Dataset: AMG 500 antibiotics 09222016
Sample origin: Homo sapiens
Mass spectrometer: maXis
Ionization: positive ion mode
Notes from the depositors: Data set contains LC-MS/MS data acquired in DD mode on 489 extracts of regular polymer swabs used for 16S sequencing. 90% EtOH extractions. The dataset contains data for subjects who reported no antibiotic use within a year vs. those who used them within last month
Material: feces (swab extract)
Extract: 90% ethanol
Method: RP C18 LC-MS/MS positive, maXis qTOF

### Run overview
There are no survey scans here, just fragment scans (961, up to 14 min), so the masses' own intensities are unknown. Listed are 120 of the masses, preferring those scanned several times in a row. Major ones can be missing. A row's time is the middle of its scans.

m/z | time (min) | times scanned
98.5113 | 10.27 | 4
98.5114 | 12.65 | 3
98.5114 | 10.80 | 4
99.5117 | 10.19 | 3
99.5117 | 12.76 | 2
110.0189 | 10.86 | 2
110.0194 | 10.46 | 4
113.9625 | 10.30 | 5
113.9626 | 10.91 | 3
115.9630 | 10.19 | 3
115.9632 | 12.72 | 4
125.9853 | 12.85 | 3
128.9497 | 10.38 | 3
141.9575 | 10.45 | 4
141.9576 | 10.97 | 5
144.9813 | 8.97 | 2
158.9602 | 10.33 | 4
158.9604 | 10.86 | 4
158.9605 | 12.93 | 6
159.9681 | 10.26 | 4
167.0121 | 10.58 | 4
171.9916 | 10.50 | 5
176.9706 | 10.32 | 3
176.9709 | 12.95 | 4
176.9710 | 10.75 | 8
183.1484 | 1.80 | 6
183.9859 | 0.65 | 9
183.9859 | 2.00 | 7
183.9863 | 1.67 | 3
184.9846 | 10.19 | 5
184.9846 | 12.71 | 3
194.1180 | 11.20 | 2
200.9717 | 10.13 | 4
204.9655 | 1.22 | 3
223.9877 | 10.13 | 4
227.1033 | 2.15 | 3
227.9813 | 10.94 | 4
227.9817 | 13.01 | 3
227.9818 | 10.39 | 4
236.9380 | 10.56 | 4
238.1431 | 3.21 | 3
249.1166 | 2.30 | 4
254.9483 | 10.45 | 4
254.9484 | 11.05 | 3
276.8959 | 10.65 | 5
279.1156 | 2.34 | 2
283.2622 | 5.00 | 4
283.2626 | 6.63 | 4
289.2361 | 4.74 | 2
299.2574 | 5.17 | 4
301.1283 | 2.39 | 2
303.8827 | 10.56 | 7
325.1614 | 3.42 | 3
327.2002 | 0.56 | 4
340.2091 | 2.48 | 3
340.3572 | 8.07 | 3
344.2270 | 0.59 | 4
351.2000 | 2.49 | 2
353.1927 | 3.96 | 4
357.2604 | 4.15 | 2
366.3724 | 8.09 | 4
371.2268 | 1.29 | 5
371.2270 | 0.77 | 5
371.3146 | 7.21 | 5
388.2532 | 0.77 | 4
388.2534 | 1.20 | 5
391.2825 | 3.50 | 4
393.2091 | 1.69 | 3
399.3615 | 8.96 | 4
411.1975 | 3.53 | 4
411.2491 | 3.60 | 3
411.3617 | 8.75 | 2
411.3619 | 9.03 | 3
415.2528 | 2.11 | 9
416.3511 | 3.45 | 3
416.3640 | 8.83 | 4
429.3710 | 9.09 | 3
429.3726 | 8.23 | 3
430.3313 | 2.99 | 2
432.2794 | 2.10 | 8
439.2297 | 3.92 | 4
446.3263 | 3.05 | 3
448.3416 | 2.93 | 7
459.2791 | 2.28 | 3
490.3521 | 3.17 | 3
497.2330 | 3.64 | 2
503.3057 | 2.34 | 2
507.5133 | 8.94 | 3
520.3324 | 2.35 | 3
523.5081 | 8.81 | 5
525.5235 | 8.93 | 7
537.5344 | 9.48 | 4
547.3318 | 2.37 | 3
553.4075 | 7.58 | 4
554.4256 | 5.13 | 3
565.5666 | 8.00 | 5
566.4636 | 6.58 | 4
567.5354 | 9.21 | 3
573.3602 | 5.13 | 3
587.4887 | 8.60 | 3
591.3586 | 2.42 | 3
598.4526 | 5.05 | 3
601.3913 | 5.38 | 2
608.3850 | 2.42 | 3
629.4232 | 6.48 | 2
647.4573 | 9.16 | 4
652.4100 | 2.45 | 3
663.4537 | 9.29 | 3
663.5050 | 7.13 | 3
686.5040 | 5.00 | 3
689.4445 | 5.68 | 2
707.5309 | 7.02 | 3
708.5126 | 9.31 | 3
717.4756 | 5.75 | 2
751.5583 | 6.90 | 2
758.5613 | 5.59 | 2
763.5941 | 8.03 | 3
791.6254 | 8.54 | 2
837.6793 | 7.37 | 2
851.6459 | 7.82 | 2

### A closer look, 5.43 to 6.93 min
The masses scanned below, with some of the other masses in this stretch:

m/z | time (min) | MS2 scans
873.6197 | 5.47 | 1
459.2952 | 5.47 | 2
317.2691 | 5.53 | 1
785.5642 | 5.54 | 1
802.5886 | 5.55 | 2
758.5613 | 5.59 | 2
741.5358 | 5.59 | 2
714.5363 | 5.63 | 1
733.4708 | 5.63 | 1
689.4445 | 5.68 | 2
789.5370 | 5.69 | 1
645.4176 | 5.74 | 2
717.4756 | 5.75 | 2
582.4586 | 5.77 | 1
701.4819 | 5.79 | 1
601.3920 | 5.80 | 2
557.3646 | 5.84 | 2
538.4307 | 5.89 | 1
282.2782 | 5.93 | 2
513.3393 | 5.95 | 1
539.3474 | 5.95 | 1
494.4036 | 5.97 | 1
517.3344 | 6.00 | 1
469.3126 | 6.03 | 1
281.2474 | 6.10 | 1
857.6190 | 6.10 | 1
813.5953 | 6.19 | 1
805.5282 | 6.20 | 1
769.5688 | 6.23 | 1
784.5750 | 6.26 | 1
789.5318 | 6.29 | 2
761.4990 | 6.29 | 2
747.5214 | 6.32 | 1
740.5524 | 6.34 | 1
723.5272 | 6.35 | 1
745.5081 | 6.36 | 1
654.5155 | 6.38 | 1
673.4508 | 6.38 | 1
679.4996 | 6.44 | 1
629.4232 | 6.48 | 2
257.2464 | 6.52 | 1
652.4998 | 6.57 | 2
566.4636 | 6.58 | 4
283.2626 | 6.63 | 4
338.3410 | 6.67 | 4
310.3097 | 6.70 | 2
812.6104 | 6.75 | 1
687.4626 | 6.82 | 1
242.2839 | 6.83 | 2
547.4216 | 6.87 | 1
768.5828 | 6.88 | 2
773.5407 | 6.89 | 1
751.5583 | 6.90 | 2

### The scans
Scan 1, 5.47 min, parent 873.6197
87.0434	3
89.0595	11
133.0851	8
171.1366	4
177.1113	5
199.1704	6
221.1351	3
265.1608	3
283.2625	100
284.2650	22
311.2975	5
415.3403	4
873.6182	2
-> Tentatively CCCCCCCCCCCCCCCC(=O)OCCOCCOCCOCCOCCOCCOCCOCCOCCOCCOCCOCCOCCOCCO or a related isomer (C44H88O16, [M+H]+).
Peaks:
- 873.6182 C44H89O16+ precursor
- 283.2625 C18H35O2+
- 199.1704 C12H23O2+
- 177.1113 C8H17O4+
- 133.0851 C6H13O3+
- 89.0595 C4H9O2+

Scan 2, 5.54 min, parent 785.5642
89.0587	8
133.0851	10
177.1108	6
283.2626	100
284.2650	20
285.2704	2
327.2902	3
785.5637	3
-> Tentative composition C40H81O14+.
Peaks:
- 785.5637 C40H81O14+ precursor
- 283.2626 C18H35O2+
- 133.0851 C6H13O3+
- 89.0587 C4H9O2+

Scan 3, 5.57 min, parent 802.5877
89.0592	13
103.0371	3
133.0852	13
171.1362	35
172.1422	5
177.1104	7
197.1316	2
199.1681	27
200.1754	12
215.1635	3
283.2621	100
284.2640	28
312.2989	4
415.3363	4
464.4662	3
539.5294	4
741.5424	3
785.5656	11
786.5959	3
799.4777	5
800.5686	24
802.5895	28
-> C40H84NO14+; most likely C40H80O14 as [M+NH4]+. No structure assigned. Likely class: Fatty Acyls.
Peaks:
- 802.5895 C40H84NO14+ precursor
- 785.5656 C40H81O14+ loss of NH3
- 415.3363 C31H43+
- 283.2621 C18H35O2+
- 199.1681 C12H23O2+
- 133.0852 C6H13O3+
- 89.0592 C4H9O2+
Structure candidates for C40H80O14 [M+NH4]+, most likely first:
- 0.48 CCCCCCCCCCCCCCCC(=O)OCCOCCOCCOCCOCCOCCOCCOCCOCCOCCOCCOCCO
- 0.52 other

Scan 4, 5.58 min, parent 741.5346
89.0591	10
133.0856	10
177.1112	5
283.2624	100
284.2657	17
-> [M+H]+ of C38H76O13; probably CCCCCCCCCCCCCCCC(=O)OCCOCCOCCOCCOCCOCCOCCOCCOCCOCCOCCO or a near isomer.
Peaks:
- 283.2624 C18H35O2+
- 177.1112 C8H17O4+
- 133.0856 C6H13O3+
- 89.0591 C4H9O2+

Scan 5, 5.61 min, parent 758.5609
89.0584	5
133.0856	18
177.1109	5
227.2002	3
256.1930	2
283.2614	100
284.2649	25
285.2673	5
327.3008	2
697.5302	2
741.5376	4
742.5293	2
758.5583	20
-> Comes out with scan 4, and together they fit one molecule, C38H76O13, as [M+H]+ there and [M+NH4]+ here. Tentatively CCCCCCCCCCCCCCCC(=O)OCCOCCOCCOCCOCCOCCOCCOCCOCCOCCOCCO or a related isomer (C38H76O13, [M+NH4]+).
Peaks:
- 758.5583 C38H80NO13+ precursor
- 283.2614 C18H35O2+
- 177.1109 C8H17O4+
- 133.0856 C6H13O3+
Structure candidates for C38H76O13 [M+NH4]+, most likely first:
- 0.46 CCCCCCCCCCCCCCCC(=O)OCCOCCOCCOCCOCCOCCOCCOCCOCCOCCOCCO
- 0.54 other

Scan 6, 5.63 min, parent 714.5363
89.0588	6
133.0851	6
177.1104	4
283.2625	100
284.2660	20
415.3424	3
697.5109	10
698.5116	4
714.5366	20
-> Tentatively CCCCCCCCCCCCCCCC(=O)OCCOCCOCCOCCOCCOCCOCCOCCOCCOCCO or a related isomer (C36H72O12, [M+NH4]+). Likely class: Fatty Acyls.
Peaks:
- 714.5366 C36H76NO12+ precursor
- 697.5109 C36H73O12+ loss of NH3
- 283.2625 C18H35O2+
- 133.0851 C6H13O3+
- 89.0588 C4H9O2+

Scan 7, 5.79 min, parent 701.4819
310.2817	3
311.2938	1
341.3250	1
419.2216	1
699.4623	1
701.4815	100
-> Composition C36H70NaO11+; not identified further. This ion alone may not settle the call.

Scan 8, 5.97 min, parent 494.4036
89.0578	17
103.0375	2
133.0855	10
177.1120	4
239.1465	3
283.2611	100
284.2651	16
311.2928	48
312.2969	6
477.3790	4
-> Composition C26H56NO7+; not identified further. Much of the strong signal is not assigned to this ion.

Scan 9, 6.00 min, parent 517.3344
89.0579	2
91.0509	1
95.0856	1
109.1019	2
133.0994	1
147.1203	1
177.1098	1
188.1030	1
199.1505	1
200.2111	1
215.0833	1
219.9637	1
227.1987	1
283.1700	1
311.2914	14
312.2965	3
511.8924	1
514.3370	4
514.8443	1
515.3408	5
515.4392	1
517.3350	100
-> Unknown.

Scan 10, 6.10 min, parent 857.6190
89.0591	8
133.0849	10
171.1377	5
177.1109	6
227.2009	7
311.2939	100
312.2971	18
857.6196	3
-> Tentative composition C44H89O15+.
Peaks:
- 857.6196 C44H89O15+ precursor
- 311.2939 C20H39O2+
- 227.2009 C14H27O2+
- 177.1109 C8H17O4+
- 171.1377 C10H19O2+
- 133.0849 C6H13O3+
- 89.0591 C4H9O2+

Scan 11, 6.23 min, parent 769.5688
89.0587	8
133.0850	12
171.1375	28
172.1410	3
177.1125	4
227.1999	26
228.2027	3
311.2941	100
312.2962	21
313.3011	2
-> Tentative composition C40H81O13+.
Peaks:
- 311.2941 C20H39O2+
- 227.1999 C14H27O2+
- 171.1375 C10H19O2+
- 133.0850 C6H13O3+
- 89.0587 C4H9O2+

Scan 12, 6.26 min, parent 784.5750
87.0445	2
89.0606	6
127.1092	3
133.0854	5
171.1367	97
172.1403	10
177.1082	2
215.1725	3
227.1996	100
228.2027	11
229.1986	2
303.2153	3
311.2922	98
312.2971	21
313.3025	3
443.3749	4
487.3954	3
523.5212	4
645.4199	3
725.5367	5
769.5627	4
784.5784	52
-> Tentatively CCCCCCCCCCCC(=O)OCCOCCOCCOCCOCCOCCOCCOCCOCCOCCOC(=O)CCCCCCC or a related isomer (C40H78O13, [M+NH4]+).
Peaks:
- 784.5784 C40H82NO13+ precursor
- 725.5367 C38H77O12+ loss of C2H5NO
- 311.2922 C20H39O2+
- 227.1996 C14H27O2+
- 171.1367 C10H19O2+
- 133.0854 C6H13O3+
- 89.0606 C4H9O2+

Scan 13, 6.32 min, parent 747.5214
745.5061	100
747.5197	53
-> Tentative composition C38H76NaO12+. This ion alone may not settle the call.

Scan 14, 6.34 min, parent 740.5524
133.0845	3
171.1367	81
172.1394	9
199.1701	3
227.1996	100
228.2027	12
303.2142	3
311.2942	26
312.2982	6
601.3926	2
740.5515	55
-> Tentatively CCCCCCCCCCCC(=O)OCCOCCOCCOCCOCCOCCOCCOCCOCCOC(=O)CCCCCCC or a related isomer (C38H74O12, [M+NH4]+).
Peaks:
- 740.5515 C38H78NO12+ precursor
- 311.2942 C20H39O2+
- 227.1996 C14H27O2+
- 171.1367 C10H19O2+

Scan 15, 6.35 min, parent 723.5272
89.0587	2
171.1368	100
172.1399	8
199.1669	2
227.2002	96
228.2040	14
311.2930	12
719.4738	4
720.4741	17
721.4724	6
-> Comes out with scan 14, and together they fit one molecule, C38H74O12, as [M+NH4]+ there and [M+H]+ here. Tentatively CCCCCCCCCCCC(=O)OCCOCCOCCOCCOCCOCCOCCOCCOCCOC(=O)CCCCCCC or a related isomer (C38H74O12, [M+H]+).
Peaks:
- 311.2930 C20H39O2+
- 227.2002 C14H27O2+
- 171.1368 C10H19O2+

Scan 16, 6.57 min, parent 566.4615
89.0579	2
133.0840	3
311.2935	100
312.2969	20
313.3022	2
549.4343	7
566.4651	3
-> [M+NH4]+ of C30H60O8; probably CCCCCCCCCCCCCCCCCC(=O)OCCOCCOCCOCCOCCOCCO or a near isomer. Likely class: Fatty Acyls.
Peaks:
- 566.4651 C30H64NO8+ precursor
- 549.4343 C30H61O8+ loss of NH3
- 311.2935 C20H39O2+

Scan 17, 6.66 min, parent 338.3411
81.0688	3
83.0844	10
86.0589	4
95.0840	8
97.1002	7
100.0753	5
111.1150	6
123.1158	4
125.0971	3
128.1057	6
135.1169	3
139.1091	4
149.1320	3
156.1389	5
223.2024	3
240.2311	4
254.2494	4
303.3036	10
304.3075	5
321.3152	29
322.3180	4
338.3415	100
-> C22H44NO+; most likely C22H43NO as [M+H]+. No structure assigned. Likely class: Fatty Acyls.
Peaks:
- 338.3415 C22H44NO+ precursor
- 321.3152 C22H41O+ loss of NH3
- 303.3036 C22H39+ loss of H2O + NH3
- 240.2311 C15H30NO+ loss of C7H14
- 156.1389 C9H18NO+
- 149.1320 C11H17+
- 135.1169 C10H15+
- 123.1158 C9H15+
- 100.0753 C5H10NO+
- 97.1002 C7H13+
- 81.0688 C6H9+

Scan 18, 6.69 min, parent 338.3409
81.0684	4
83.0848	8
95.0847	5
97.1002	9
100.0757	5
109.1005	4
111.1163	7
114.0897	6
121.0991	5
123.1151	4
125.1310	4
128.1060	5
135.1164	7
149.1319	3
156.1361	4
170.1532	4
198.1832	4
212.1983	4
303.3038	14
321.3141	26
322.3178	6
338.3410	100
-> Tentatively the lipid FA 22:1 amide (C22H43NO, [M+H]+).
Peaks:
- 338.3410 C22H44NO+ precursor
- 321.3141 C22H41O+ loss of NH3
- 303.3038 C22H39+ loss of H2O + NH3
- 170.1532 C10H20NO+
- 149.1319 C11H17+
- 135.1164 C10H15+
- 128.1060 C7H14NO+
- 111.1163 C8H15+
- 109.1005 C8H13+
- 100.0757 C5H10NO+
- 97.1002 C7H13+
- 95.0847 C7H11+
- 83.0848 C6H11+

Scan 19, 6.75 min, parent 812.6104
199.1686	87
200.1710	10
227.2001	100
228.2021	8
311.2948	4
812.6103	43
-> [M+NH4]+ of C42H82O13; probably CCCCCCCCCCCC(=O)OCCOCCOCCOCCOCCOCCOCCOCCOCCOCCOC(=O)CCCCCCCCC or a near isomer. Likely class: Glycerolipids.
Peaks:
- 812.6103 C42H86NO13+ precursor
- 311.2948 C20H39O2+
- 227.2001 C14H27O2+
- 199.1686 C12H23O2+

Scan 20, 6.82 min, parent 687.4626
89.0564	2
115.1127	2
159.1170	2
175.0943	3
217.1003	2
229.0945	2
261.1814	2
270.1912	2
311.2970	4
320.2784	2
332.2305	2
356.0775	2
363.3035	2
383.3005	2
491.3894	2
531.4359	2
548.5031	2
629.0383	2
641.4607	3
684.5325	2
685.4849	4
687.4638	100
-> Tentative composition C35H68NaO11+. This ion alone may not settle the call.

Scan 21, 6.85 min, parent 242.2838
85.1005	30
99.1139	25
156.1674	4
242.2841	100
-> Composition C16H36N+; not identified further. Likely class: Organonitrogen compounds.
Peaks:
- 242.2841 C16H36N+ precursor
- 85.1005 C6H13+

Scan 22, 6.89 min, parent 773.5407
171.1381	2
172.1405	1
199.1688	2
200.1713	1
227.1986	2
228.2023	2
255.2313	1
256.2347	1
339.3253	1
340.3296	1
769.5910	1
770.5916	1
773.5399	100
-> Composition C40H78NaO12+; not identified further. This ion alone may not settle the call.

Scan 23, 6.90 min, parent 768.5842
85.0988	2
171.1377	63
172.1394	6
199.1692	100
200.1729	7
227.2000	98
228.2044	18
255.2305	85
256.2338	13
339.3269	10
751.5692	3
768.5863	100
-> C40H82NO12+; most likely C40H78O12 as [M+NH4]+. No structure assigned. Likely class: Glycerolipids.
Peaks:
- 768.5863 C40H82NO12+ precursor
- 339.3269 C22H43O2+
- 255.2305 C16H31O2+
- 227.2000 C14H27O2+
- 199.1692 C12H23O2+
- 171.1377 C10H19O2+
Structure candidates for C40H78O12 [M+NH4]+, most likely first:
- 0.44 CCCCCCCCCCCC(=O)OCCOCCOCCOCCOCCOCCOCCOCCOCCOC(=O)CCCCCCCCC
- 0.08 CCCCCCCCCCCCCC(=O)OCCOCCOCCOCCOCCOCCOCCOCCOCCOC(=O)CCCCCCC (in silico)
- 0.48 other

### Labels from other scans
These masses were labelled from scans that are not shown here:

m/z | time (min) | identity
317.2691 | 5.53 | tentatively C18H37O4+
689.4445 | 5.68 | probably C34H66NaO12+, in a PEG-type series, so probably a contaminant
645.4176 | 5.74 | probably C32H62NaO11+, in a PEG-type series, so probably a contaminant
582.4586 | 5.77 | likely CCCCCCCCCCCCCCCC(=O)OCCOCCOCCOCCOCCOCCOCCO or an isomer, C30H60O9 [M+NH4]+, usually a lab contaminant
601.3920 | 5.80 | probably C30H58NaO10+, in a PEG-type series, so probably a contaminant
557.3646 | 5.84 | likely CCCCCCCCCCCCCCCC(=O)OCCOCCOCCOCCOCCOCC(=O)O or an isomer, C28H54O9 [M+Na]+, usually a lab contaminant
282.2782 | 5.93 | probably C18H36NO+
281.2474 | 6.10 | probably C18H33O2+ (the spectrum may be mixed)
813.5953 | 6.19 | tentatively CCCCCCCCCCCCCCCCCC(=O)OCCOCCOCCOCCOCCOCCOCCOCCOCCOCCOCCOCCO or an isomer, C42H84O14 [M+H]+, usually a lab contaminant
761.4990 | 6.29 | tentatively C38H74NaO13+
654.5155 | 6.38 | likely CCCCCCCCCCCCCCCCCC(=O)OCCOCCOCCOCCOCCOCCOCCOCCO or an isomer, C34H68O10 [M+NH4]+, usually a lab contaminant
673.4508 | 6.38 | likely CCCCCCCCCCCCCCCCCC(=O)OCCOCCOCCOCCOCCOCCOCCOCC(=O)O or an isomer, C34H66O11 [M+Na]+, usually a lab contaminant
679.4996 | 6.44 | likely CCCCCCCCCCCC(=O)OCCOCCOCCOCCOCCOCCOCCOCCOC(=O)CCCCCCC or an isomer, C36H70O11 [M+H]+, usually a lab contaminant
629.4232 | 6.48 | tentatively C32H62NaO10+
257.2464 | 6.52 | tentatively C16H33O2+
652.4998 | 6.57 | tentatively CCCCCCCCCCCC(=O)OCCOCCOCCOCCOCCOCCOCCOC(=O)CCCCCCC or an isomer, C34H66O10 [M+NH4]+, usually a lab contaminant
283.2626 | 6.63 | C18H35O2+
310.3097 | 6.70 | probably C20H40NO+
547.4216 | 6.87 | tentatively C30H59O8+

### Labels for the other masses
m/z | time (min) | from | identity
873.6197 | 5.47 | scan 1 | tentatively CCCCCCCCCCCCCCCC(=O)OCCOCCOCCOCCOCCOCCOCCOCCOCCOCCOCCOCCOCCOCCO or an isomer, C44H88O16 [M+H]+, usually a lab contaminant
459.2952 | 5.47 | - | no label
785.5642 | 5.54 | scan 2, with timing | probably [M+H]+ of the molecule that gives 802.5886 (C40H80O14)
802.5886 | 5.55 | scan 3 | probably C40H80O14 [M+NH4]+
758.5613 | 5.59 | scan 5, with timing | probably [M+NH4]+ of the molecule that gives 741.5358 (C38H76O13), usually a lab contaminant
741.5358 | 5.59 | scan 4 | likely CCCCCCCCCCCCCCCC(=O)OCCOCCOCCOCCOCCOCCOCCOCCOCCOCCOCCO or an isomer, C38H76O13 [M+H]+, usually a lab contaminant
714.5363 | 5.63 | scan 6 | tentatively CCCCCCCCCCCCCCCC(=O)OCCOCCOCCOCCOCCOCCOCCOCCOCCOCCO or an isomer, C36H72O12 [M+NH4]+, usually a lab contaminant
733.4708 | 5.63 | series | likely an ethoxylated polymer, in a series 44.026 Da apart in neutral mass
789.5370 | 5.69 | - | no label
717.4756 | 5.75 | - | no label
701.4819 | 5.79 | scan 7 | probably C36H70NaO11+
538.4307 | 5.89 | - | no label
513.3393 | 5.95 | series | likely an ethoxylated polymer, in a series 44.026 Da apart in neutral mass
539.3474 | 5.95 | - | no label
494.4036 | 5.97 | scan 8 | probably C26H56NO7+ (the spectrum may be mixed)
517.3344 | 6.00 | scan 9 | no label
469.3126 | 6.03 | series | likely an ethoxylated polymer, in a series 44.026 Da apart in neutral mass
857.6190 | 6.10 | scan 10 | tentatively C44H89O15+
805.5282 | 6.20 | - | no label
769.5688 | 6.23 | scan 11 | tentatively C40H81O13+
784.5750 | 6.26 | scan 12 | tentatively CCCCCCCCCCCC(=O)OCCOCCOCCOCCOCCOCCOCCOCCOCCOCCOC(=O)CCCCCCC or an isomer, C40H78O13 [M+NH4]+, usually a lab contaminant
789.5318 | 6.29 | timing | probably [M+Na]+ of the molecule that gives 784.5750 (C40H78O13), usually a lab contaminant
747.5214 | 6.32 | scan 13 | tentatively C38H76NaO12+
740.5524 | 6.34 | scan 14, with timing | probably [M+NH4]+ of the molecule that gives 723.5272 (C38H74O12), usually a lab contaminant
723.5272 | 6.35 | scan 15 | tentatively CCCCCCCCCCCC(=O)OCCOCCOCCOCCOCCOCCOCCOCCOCCOC(=O)CCCCCCC or an isomer, C38H74O12 [M+H]+, usually a lab contaminant
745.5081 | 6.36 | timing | probably [M+Na]+ of the molecule that gives 723.5272 (C38H74O12), usually a lab contaminant
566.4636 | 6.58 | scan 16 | likely CCCCCCCCCCCCCCCCCC(=O)OCCOCCOCCOCCOCCOCCO or an isomer, C30H60O8 [M+NH4]+, usually a lab contaminant
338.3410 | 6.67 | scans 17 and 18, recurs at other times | tentatively FA 22:1 amide, C22H43NO [M+H]+, usually a lab contaminant (perhaps background, or a peak's tail)
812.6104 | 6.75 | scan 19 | likely CCCCCCCCCCCC(=O)OCCOCCOCCOCCOCCOCCOCCOCCOCCOCCOC(=O)CCCCCCCCC or an isomer, C42H82O13 [M+NH4]+, usually a lab contaminant
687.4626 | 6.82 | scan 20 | tentatively C35H68NaO11+
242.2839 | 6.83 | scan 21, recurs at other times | C16H36N+ (perhaps background, or a peak's tail)
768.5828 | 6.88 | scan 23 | probably C40H78O12 [M+NH4]+
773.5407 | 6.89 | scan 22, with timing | probably [M+Na]+ of the molecule that gives 768.5828 (C40H78O12)
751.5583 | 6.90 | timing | probably [M+H]+ of the molecule that gives 768.5828 (C40H78O12)

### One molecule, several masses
- At 5.55 min, 2 masses probably come from one molecule, C40H80O14: 802.5886 [M+NH4]+ and 785.5642 [M+H]+.
- At 5.59 min, 2 masses probably come from one molecule, likely CCCCCCCCCCCCCCCC(=O)OCCOCCOCCOCCOCCOCCOCCOCCOCCOCCOCCO or an isomer (C38H76O13), usually a lab contaminant: 741.5358 [M+H]+ and 758.5613 [M+NH4]+.
- At 6.26 min, 2 masses probably come from one molecule, tentatively CCCCCCCCCCCC(=O)OCCOCCOCCOCCOCCOCCOCCOCCOCCOCCOC(=O)CCCCCCC or an isomer (C40H78O13), usually a lab contaminant: 784.5750 [M+NH4]+ and 789.5318 [M+Na]+.
- At 6.35 min, 3 masses probably come from one molecule, tentatively CCCCCCCCCCCC(=O)OCCOCCOCCOCCOCCOCCOCCOCCOCCOC(=O)CCCCCCC or an isomer (C38H74O12), usually a lab contaminant: 723.5272 [M+H]+, 745.5081 [M+Na]+ and 740.5524 [M+NH4]+.
- At 6.88 min, 3 masses probably come from one molecule, C40H78O12: 768.5828 [M+NH4]+, 751.5583 [M+H]+ and 773.5407 [M+Na]+.